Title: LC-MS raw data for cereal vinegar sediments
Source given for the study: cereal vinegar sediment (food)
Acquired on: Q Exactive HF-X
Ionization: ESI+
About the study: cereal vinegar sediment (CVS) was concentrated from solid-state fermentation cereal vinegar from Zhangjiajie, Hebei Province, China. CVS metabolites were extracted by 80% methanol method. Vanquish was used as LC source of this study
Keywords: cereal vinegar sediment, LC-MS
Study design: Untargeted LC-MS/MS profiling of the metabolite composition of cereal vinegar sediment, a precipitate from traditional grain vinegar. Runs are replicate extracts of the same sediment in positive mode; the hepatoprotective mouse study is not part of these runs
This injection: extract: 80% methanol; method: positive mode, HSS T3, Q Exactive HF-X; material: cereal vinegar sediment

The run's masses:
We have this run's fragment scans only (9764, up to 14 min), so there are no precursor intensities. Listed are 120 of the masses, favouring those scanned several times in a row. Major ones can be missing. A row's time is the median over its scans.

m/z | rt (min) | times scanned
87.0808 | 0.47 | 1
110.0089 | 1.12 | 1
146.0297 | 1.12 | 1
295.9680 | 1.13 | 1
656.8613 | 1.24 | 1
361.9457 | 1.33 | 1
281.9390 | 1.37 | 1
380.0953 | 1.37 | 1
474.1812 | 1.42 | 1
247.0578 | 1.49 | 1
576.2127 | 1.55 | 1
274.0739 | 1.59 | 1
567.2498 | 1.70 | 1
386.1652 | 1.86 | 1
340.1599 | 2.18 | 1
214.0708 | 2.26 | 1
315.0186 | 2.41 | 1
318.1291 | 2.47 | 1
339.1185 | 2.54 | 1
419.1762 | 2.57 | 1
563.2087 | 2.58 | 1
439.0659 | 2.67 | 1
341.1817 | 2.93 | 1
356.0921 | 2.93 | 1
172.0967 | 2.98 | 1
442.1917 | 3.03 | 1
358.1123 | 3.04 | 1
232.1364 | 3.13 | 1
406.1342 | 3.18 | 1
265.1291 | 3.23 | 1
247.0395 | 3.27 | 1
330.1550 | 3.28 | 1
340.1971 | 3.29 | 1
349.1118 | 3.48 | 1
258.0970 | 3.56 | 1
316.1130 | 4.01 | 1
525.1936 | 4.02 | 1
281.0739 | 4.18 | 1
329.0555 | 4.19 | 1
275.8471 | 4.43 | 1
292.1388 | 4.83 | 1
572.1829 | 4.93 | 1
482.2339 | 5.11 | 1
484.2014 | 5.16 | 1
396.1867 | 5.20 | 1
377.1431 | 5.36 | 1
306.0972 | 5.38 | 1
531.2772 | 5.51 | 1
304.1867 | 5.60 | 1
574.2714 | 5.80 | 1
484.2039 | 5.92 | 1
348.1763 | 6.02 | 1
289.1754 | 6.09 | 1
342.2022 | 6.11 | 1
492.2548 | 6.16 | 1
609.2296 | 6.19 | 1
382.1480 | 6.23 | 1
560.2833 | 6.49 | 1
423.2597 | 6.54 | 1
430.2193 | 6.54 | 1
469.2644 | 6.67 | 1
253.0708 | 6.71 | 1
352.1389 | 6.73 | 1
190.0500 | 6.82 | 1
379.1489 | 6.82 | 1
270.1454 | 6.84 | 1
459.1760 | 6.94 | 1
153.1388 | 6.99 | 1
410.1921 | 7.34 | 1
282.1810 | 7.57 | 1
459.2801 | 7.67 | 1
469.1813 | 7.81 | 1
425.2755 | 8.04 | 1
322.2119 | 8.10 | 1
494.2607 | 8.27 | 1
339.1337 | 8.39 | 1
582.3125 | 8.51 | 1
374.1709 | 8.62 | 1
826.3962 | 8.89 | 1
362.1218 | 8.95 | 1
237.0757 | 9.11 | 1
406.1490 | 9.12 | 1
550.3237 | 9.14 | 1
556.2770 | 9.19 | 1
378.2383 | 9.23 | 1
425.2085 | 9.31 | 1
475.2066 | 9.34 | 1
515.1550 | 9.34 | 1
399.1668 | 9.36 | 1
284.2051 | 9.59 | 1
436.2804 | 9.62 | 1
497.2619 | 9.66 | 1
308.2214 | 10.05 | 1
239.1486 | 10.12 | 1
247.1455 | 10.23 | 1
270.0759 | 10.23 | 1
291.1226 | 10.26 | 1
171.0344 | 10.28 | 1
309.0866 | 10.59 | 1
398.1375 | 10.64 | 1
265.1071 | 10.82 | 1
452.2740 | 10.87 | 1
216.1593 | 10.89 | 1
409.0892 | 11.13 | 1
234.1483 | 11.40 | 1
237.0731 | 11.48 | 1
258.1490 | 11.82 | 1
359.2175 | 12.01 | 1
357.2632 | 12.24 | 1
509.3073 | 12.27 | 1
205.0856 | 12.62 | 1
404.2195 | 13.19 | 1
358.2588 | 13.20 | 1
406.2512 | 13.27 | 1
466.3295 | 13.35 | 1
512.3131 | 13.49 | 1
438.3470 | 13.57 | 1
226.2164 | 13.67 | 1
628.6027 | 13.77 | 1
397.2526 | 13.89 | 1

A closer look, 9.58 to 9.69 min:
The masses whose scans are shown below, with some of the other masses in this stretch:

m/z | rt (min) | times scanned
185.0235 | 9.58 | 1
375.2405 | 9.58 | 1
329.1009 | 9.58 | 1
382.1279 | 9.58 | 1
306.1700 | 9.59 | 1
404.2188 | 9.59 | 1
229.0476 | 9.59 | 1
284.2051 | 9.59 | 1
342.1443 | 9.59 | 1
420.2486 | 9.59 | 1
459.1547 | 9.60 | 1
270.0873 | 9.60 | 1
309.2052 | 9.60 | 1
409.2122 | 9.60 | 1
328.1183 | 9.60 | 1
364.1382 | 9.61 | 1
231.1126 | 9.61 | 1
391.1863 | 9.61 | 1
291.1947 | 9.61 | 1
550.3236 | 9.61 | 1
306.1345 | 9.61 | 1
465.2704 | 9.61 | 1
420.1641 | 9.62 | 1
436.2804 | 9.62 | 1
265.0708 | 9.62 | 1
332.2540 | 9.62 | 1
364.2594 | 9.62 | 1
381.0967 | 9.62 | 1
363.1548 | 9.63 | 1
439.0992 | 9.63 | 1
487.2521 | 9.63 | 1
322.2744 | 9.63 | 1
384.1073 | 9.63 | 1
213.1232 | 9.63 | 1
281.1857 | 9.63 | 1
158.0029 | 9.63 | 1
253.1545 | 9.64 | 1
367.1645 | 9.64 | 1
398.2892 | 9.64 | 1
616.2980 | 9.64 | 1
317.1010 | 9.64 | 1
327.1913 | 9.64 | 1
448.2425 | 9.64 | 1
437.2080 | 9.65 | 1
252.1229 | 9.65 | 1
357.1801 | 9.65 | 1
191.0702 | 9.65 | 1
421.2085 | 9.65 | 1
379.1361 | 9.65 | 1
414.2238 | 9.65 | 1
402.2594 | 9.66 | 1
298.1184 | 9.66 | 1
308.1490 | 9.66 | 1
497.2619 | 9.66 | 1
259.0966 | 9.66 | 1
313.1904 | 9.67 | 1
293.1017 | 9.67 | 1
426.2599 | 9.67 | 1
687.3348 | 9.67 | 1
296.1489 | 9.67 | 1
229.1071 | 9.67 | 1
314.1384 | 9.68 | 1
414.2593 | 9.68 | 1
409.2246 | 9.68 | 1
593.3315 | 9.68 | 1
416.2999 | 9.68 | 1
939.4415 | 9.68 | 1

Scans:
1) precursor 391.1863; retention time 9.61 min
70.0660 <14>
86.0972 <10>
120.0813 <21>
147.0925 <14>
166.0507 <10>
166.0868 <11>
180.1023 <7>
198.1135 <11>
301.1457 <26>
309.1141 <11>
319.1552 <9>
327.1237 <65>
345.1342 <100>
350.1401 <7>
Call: Tentative composition C20H27N2O6+. Confidence 0.79.
Assigned peaks: 70.0660: C4H8N+ | 86.0972: C5H12N+ | 120.0813: C8H10N+ | 147.0925: C9H11N2+ | 166.0507: C8H8NO3+ | 166.0868: C9H12NO2+ | 180.1023: C10H14NO2+ | 198.1135: C10H16NO3+ | 301.1457: C18H21O4+ (C2H6N2O2 lost) | 309.1141: C19H17O4+ | 319.1552: C18H23O5+ (C2H4N2O lost) | 327.1237: C19H19O5+ | 345.1342: C19H21O6+ (CH6N2 lost)

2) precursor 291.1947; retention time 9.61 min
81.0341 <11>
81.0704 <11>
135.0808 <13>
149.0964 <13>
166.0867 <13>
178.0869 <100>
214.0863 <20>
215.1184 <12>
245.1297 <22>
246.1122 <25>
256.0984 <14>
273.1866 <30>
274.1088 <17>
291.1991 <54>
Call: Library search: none. Formula: undetermined. Mass differences fit H2O to 273.1866. Low-mass fragments fit 149.0964 C10H13O+, 135.0808 C9H11O+, 81.0704 C6H9+, 81.0341 C5H5O+.

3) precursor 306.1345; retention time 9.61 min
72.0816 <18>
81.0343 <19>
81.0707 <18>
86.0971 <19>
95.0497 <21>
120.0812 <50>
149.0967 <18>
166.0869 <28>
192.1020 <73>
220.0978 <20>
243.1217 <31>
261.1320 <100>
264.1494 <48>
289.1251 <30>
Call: Tentative composition C16H20NO5+. This scan alone may not settle the call. Confidence 0.66.
Assigned peaks: 72.0816: C4H10N+ | 81.0343: C5H5O+ | 81.0707: C6H9+ | 86.0971: C5H12N+ | 95.0497: C6H7O+ | 120.0812: C8H10N+ | 149.0967: C10H13O+ | 166.0869: C9H12NO2+ | 192.1020: C11H14NO2+ | 220.0978: C12H14NO3+ (C4H6O2 lost)

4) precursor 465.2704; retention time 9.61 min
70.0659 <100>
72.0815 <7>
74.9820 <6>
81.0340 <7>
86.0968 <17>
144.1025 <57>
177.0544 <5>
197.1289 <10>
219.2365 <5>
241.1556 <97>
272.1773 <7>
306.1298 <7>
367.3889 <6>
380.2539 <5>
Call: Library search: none. Ranked ion formulas (unconfirmed): C23H37N4O6+, score 0.28. Low-mass fragments fit 144.1025 C7H14NO2+, 86.0968 C5H12N+, 81.0340 C5H5O+, 72.0815 C4H10N+, 70.0659 C4H8N+. Possible markers: 86.0968 (leucine or isoleucine immonium), 70.0659 (proline immonium).

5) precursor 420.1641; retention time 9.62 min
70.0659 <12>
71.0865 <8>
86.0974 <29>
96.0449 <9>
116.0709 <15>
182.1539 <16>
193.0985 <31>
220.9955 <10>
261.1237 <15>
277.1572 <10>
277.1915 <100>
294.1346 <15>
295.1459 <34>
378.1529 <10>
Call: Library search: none. Formula: undetermined. Low-mass fragments fit 116.0709 C5H10NO2+, 96.0449 C5H6NO+, 86.0974 C5H12N+, 70.0659 C4H8N+. Possible markers: 86.0974 (leucine or isoleucine immonium).

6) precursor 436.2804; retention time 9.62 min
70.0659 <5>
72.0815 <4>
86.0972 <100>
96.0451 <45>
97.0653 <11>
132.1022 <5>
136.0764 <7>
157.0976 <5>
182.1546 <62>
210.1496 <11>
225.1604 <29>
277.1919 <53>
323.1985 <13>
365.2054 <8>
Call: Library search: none. Ranked ion formulas (unconfirmed): C23H38N3O5+, score 0.68. If right, neutral C23H37N3O5, [M+H]+. Assuming C23H38N3O5+: assigned ions: 323.1985 C17H27N2O4+, 277.1919 C16H25N2O2+, 225.1604 C12H21N2O2+, 210.1496 C12H20NO2+, 182.1546 C11H20NO+, 157.0976 C7H13N2O2+, 136.0764 C8H10NO+, 132.1022 C6H14NO2+, 97.0653 C6H9O+, 96.0451 C5H6NO+, 86.0972 C5H12N+, 72.0815 C4H10N+, 70.0659 C4H8N+.

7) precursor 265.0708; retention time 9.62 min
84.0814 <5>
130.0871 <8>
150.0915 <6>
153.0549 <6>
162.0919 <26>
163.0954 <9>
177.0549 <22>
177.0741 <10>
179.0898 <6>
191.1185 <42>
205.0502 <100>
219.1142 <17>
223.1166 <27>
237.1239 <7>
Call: Tentative composition C13H13O6+.

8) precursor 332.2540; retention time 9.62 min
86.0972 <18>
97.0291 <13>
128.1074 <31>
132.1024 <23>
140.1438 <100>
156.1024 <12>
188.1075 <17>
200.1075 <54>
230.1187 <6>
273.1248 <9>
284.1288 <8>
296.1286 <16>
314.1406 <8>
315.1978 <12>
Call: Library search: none. Formula: undetermined. Low-mass fragments fit 156.1024 C8H14NO2+, 140.1438 C9H18N+, 132.1024 C6H14NO2+, 128.1074 C7H14NO+, 97.0291 C5H5O2+, 86.0972 C5H12N+. Possible markers: 86.0972 (leucine or isoleucine immonium).

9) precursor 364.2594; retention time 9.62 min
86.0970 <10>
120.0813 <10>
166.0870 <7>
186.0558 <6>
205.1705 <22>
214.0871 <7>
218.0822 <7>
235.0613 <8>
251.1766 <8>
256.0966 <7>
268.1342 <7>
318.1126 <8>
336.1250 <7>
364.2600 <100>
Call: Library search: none. Ranked ion formulas (unconfirmed): C20H34N3O3+, score 0.14. Low-mass fragments fit 120.0813 C8H10N+, 86.0970 C5H12N+. Possible markers: 120.0813 (phenylalanine immonium), 86.0970 (leucine or isoleucine immonium).

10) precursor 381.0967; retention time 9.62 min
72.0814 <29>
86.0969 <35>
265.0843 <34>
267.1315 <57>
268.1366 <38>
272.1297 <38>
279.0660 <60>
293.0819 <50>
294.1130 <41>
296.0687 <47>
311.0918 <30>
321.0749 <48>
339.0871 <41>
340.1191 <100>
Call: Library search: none. Formula: undetermined. Mass differences fit C2H2O to 339.0871. Low-mass fragments fit 86.0969 C5H12N+, 72.0814 C4H10N+. Possible markers: 86.0969 (leucine or isoleucine immonium).

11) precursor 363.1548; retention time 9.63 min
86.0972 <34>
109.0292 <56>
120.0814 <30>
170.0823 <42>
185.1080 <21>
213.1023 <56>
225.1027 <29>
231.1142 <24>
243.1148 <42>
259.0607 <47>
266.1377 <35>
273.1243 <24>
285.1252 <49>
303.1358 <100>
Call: Tentative composition C18H23N2O6+. Confidence 0.81.
Assigned peaks: 86.0972: C5H12N+ | 109.0292: C6H5O2+ | 120.0814: C8H10N+ | 170.0823: C8H12NO3+ | 185.1080: C12H13N2+ | 213.1023: C13H13N2O+ | 225.1027: C14H13N2O+ | 231.1142: C13H15N2O2+ | 243.1148: C14H15N2O2+ | 259.0607: C14H11O5+ | 273.1243: C15H17N2O3+ (C3H6O3 lost) | 285.1252: C16H17N2O3+ (C2H6O3 lost) | 303.1358: C16H19N2O4+ (C2H4O2 lost)

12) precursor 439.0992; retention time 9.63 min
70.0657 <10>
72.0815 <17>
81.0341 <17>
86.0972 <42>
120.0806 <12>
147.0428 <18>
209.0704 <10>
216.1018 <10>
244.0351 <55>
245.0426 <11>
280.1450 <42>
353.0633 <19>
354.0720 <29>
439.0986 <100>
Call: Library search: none. Formula: undetermined. Low-mass fragments fit 86.0972 C5H12N+, 81.0341 C5H5O+, 72.0815 C4H10N+, 70.0657 C4H8N+. Possible markers: 86.0972 (leucine or isoleucine immonium), 70.0657 (proline immonium).

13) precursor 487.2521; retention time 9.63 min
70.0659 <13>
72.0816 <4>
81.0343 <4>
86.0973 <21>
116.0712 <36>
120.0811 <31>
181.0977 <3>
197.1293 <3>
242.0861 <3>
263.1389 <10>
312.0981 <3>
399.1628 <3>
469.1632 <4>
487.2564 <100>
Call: Likely formula C25H34N4O6 ([M+H]+, ion C25H35N4O6+). Confidence 0.85.
Assigned peaks: 70.0659: C4H8N+ | 72.0816: C4H10N+ | 81.0343: C5H5O+ | 86.0973: C5H12N+ | 116.0712: C5H10NO2+ | 120.0811: C8H10N+ | 181.0977: C9H13N2O2+ | 197.1293: C10H17N2O2+ | 487.2564: C25H35N4O6+ (precursor)

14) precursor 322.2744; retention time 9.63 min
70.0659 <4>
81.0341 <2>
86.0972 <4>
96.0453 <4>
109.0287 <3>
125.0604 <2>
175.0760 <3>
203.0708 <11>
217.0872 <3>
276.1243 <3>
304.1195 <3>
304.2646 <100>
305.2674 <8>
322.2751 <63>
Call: Likely formula C20H35NO2 ([M+H]+, ion C20H36NO2+). Confidence 0.86.
Assigned peaks: 304.2646: C20H34NO+ (H2O lost) | 322.2751: C20H36NO2+ (precursor)

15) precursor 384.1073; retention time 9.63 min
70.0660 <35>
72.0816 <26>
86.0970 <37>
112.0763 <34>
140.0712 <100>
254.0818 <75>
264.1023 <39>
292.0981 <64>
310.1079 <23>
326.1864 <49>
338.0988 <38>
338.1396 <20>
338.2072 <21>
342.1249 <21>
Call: Tentative composition C20H18NO7+. Confidence 0.80.
Assigned peaks: 70.0660: C4H8N+ | 72.0816: C4H10N+ | 112.0763: C6H10NO+ | 140.0712: C7H10NO2+ | 254.0818: C15H12NO3+ | 264.1023: C17H14NO2+ | 292.0981: C18H14NO3+ (C2H4O4 lost) | 310.1079: C18H16NO4+ (C2H2O3 lost)

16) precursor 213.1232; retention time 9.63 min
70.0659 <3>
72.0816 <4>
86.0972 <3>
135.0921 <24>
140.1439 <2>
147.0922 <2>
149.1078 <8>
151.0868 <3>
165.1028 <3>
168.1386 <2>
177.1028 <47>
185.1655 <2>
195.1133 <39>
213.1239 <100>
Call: Likely formula C10H16N2O3 ([M+H]+, ion C10H17N2O3+). Confidence 0.99. Likely class: Diazines.
Assigned peaks: 70.0659: C4H8N+ | 72.0816: C4H10N+ | 86.0972: C5H12N+ | 135.0921: C8H11N2+ (C2H6O3 lost) | 149.1078: C9H13N2+ (CH2O2 + H2O lost) | 151.0868: C8H11N2O+ (C2H6O2 lost) | 165.1028: C9H13N2O+ (CH4O2 lost) | 177.1028: C10H13N2O+ (2 H2O lost) | 195.1133: C10H15N2O2+ (H2O lost) | 213.1239: C10H17N2O3+ (precursor)
Ranked candidates for C10H16N2O3 [M+H]+: Cc1cnc(C)c(CC(O)C(O)CO)n1 (in silico) (8%) | 4-(5,6-dimethylpyrazin-2-yl)butane-1,2,3-triol, Cc1ncc(CC(O)C(O)CO)nc1C (7%) | Cc1cnc(CC(O)C(O)CO)c(C)n1 (in silico) (4%) | something else (81%)

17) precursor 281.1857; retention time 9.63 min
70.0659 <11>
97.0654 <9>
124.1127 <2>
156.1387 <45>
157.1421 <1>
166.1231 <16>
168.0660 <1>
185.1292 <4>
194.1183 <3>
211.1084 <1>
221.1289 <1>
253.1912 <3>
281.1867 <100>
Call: Likely formula C15H24N2O3 ([M+H]+, ion C15H25N2O3+). Confidence 0.74. Likely class: Carboxylic acids and derivatives.
Assigned peaks: 70.0659: C4H8N+ | 97.0654: C6H9O+ | 124.1127: C8H14N+ | 156.1387: C9H18NO+ | 166.1231: C10H16NO+ | 185.1292: C9H17N2O2+ (C6H8O lost) | 194.1183: C11H16NO2+ (C4H9NO lost) | 281.1867: C15H25N2O3+ (precursor)

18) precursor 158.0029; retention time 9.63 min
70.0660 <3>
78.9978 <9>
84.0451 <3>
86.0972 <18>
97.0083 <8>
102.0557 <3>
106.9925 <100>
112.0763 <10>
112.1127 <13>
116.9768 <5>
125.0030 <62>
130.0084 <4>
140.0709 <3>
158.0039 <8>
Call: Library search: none. Formula: undetermined.

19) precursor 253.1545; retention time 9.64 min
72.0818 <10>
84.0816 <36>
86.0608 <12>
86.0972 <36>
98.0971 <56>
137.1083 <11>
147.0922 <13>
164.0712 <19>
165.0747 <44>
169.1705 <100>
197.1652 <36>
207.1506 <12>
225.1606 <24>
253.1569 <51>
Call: Tentative composition C13H21N2O3+. Confidence 0.84.
Assigned peaks: 72.0818: C4H10N+ | 84.0816: C5H10N+ | 86.0608: C4H8NO+ | 86.0972: C5H12N+ | 98.0971: C6H12N+ | 137.1083: C8H13N2+ | 147.0922: C9H11N2+ | 164.0712: C9H10NO2+ (C4H11NO lost) | 169.1705: C10H21N2+ (C3O3 lost) | 197.1652: C11H21N2O+ (C2O2 lost) | 207.1506: C12H19N2O+ (CH2O2 lost) | 225.1606: C12H21N2O2+ (CO lost) | 253.1569: C13H21N2O3+ (precursor)

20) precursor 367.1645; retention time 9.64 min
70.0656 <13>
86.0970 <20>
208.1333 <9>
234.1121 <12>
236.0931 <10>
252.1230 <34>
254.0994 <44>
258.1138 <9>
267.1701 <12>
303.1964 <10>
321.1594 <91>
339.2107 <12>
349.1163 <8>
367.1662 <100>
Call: Ion formula C21H23N2O4+; adduct and structure open. This scan alone may not settle the call.

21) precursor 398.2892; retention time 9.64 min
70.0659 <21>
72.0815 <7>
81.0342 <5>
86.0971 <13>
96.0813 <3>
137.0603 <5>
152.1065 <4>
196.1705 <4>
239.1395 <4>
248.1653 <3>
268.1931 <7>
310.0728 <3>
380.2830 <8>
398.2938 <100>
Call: Tentative composition C22H40NO5+. This scan alone may not settle the call. Confidence 0.90.
Assigned peaks: 70.0659: C4H8N+ | 72.0815: C4H10N+ | 81.0342: C5H5O+ | 86.0971: C5H12N+ | 96.0813: C6H10N+ | 137.0603: C8H9O2+ | 196.1705: C12H22NO+ | 398.2938: C22H40NO5+ (precursor)

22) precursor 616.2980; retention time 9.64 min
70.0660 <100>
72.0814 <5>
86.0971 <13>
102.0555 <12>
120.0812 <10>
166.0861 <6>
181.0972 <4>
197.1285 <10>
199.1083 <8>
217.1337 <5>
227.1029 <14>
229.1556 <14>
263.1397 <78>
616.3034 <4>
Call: Likely formula C30H41N5O9 ([M+H]+, ion C30H42N5O9+). Confidence 0.87.
Assigned peaks: 70.0660: C4H8N+ | 72.0814: C4H10N+ | 86.0971: C5H12N+ | 102.0555: C4H8NO2+ | 120.0812: C8H10N+ | 166.0861: C9H12NO2+ | 181.0972: C9H13N2O2+ | 197.1285: C10H17N2O2+ | 199.1083: C9H15N2O3+ | 217.1337: C13H17N2O+ | 227.1029: C10H15N2O4+ | 229.1556: C11H21N2O3+ | 263.1397: C14H19N2O3+ | 616.3034: C30H42N5O9+ (precursor)

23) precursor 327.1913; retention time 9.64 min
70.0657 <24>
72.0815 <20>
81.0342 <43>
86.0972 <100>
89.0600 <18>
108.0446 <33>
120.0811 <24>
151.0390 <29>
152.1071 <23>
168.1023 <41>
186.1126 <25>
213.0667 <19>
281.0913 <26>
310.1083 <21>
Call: Tentative composition C16H27N2O5+. Confidence 0.62. Likely class: Carboxylic acids and derivatives.
Assigned peaks: 70.0657: C4H8N+ | 72.0815: C4H10N+ | 81.0342: C5H5O+ | 86.0972: C5H12N+ | 89.0600: C4H9O2+ | 108.0446: C6H6NO+ | 120.0811: C8H10N+ | 151.0390: C8H7O3+ | 152.1071: C9H14NO+ | 168.1023: C9H14NO2+ | 186.1126: C9H16NO3+

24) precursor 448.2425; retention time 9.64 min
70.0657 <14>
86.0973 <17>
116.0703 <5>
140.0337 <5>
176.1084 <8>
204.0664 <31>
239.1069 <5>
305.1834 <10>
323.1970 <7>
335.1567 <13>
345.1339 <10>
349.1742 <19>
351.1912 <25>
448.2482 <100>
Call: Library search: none. Formula: undetermined. Low-mass fragments fit 86.0973 C5H12N+, 70.0657 C4H8N+. Possible markers: 86.0973 (leucine or isoleucine immonium), 70.0657 (proline immonium).

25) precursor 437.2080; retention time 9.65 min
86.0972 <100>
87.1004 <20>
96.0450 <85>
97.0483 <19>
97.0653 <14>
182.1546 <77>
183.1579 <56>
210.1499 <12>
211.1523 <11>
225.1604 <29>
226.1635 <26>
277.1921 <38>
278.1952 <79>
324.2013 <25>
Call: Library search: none. Formula: undetermined. Low-mass fragments fit 97.0653 C6H9O+, 96.0450 C5H6NO+, 86.0972 C5H12N+. Possible markers: 86.0972 (leucine or isoleucine immonium).

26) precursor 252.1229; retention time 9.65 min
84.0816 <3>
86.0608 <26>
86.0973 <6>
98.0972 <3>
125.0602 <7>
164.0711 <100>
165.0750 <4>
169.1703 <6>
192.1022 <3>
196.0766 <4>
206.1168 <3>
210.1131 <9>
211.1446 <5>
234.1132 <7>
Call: Ion formula C13H18NO4+; adduct and structure open. Confidence 1.00.
Assigned peaks: 86.0608: C4H8NO+ | 86.0973: C5H12N+ | 125.0602: C7H9O2+ | 164.0711: C9H10NO2+ (C4H8O2 lost) | 210.1131: C11H16NO3+ (C2H2O lost) | 234.1132: C13H16NO3+ (H2O lost)

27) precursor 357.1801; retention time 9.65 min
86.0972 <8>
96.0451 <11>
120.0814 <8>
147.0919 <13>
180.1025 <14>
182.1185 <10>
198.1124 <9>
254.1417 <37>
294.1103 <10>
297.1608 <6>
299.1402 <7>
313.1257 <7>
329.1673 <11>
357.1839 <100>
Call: Tentative composition C20H25N2O4+. May be an in-source fragment. Confidence 0.53.
Assigned peaks: 86.0972: C5H12N+ | 96.0451: C5H6NO+ | 120.0814: C8H10N+ | 147.0919: C9H11N2+ | 180.1025: C10H14NO2+ | 182.1185: C10H16NO2+ | 254.1417: C16H18N2O+• | 297.1608: C18H21N2O2+ (C2H4O2 lost) | 299.1402: C17H19N2O3+ (C3H6O lost) | 357.1839: C20H25N2O4+ (precursor)

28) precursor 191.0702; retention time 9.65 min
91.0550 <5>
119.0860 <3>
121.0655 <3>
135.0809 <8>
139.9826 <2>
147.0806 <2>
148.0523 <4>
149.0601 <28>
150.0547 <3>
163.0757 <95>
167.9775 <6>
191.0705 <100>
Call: Ion formula C11H11O3+; adduct and structure open. Confidence 1.00.
Assigned peaks: 91.0550: C7H7+ | 135.0809: C9H11O+ (C2O2 lost) | 149.0601: C9H9O2+ (C2H2O lost) | 163.0757: C10H11O2+ (CO lost) | 191.0705: C11H11O3+ (precursor)

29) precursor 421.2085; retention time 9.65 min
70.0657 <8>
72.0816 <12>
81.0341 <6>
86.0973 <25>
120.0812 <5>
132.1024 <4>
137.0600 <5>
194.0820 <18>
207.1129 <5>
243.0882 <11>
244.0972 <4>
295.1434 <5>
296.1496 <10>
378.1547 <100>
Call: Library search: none. Formula: undetermined. Low-mass fragments fit 86.0973 C5H12N+, 81.0341 C5H5O+, 72.0816 C4H10N+, 70.0657 C4H8N+. Possible markers: 86.0973 (leucine or isoleucine immonium).

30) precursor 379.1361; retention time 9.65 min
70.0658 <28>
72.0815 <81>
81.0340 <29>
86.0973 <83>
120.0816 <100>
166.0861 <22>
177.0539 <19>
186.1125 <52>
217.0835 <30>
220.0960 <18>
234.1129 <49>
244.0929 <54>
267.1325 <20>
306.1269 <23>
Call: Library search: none. Formula: undetermined. Mass differences fit C6H10O5 to 217.0835. Low-mass fragments fit 120.0816 C8H10N+, 86.0973 C5H12N+, 81.0340 C5H5O+, 72.0815 C4H10N+, 70.0658 C4H8N+. Possible markers: 120.0816 (phenylalanine immonium), 86.0973 (leucine or isoleucine immonium), 70.0658 (proline immonium).

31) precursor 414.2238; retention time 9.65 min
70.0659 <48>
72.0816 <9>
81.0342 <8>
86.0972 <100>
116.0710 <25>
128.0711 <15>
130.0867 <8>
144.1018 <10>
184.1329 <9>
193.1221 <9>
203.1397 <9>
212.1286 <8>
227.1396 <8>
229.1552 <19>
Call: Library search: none. Ranked ion formulas (unconfirmed): C19H32N3O7+, score 0.12. Low-mass fragments fit 130.0867 C6H12NO2+, 128.0711 C6H10NO2+, 116.0710 C5H10NO2+, 86.0972 C5H12N+, 81.0342 C5H5O+, 72.0816 C4H10N+, 70.0659 C4H8N+. Possible markers: 86.0972 (leucine or isoleucine immonium), 70.0659 (proline immonium).

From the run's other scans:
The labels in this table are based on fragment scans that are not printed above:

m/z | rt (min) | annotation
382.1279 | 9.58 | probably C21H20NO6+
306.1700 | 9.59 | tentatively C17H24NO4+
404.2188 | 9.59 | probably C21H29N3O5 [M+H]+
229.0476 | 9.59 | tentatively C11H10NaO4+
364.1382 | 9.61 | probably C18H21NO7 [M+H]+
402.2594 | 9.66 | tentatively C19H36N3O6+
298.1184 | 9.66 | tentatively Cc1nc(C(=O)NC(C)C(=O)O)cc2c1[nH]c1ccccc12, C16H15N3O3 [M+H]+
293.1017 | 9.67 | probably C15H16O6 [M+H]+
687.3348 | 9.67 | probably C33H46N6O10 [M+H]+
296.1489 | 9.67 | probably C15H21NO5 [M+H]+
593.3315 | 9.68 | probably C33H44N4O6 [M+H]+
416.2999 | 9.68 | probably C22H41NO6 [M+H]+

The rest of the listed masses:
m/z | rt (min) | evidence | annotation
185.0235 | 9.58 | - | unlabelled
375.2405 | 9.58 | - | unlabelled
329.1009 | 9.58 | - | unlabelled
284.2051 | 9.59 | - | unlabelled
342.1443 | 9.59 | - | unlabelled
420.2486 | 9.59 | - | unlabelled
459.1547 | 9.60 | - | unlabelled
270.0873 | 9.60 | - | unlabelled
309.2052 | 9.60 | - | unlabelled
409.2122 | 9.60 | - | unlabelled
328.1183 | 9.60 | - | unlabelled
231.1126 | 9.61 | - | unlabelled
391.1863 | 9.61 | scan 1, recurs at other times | tentatively C20H27N2O6+ (perhaps background, or a peak's tail)
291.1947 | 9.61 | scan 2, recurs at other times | unlabelled (perhaps background, or a peak's tail)
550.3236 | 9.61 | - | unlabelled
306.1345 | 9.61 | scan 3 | tentatively C16H20NO5+
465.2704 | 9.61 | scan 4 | unlabelled
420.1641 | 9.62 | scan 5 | unlabelled
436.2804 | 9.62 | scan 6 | unlabelled
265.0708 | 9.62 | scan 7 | tentatively C13H13O6+
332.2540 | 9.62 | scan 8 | unlabelled
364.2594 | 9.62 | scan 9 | unlabelled
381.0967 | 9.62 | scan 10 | unlabelled
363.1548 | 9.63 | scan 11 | tentatively C18H23N2O6+
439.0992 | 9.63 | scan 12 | unlabelled
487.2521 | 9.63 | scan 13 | probably C25H34N4O6 [M+H]+
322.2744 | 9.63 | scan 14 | probably C20H35NO2 [M+H]+
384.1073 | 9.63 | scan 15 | tentatively C20H18NO7+
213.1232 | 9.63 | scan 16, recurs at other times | probably C10H16N2O3 [M+H]+ (perhaps background, or a peak's tail)
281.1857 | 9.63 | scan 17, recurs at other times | probably C15H24N2O3 [M+H]+ (perhaps background, or a peak's tail)
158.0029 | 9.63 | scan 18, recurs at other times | unlabelled (perhaps background, or a peak's tail)
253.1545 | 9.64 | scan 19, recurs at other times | tentatively C13H21N2O3+ (perhaps background, or a peak's tail)
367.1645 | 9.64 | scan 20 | probably C21H23N2O4+
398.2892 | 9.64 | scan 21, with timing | probably [M+H-H2O]+ of the molecule that gives 416.2999 (C22H41NO6)
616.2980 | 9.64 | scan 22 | probably C30H41N5O9 [M+H]+
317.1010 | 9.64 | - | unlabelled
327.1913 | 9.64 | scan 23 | tentatively C16H27N2O5+
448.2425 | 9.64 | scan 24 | unlabelled
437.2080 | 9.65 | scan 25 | unlabelled
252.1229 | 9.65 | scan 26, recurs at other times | C13H18NO4+ (perhaps background, or a peak's tail)
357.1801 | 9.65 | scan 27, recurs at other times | tentatively C20H25N2O4+ (perhaps background, or a peak's tail)
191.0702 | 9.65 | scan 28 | C11H11O3+
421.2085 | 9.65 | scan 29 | unlabelled
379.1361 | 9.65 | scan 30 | unlabelled
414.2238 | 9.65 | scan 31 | unlabelled
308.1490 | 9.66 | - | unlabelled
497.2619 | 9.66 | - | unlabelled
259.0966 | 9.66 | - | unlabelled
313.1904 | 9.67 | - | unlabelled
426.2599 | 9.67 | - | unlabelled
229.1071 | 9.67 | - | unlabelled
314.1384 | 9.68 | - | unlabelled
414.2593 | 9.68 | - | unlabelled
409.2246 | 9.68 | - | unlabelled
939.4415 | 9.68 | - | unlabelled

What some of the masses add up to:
- At 9.68 min, 2 masses probably come from one molecule, C22H41NO6: 416.2999 [M+H]+ and 398.2892 [M+H-H2O]+.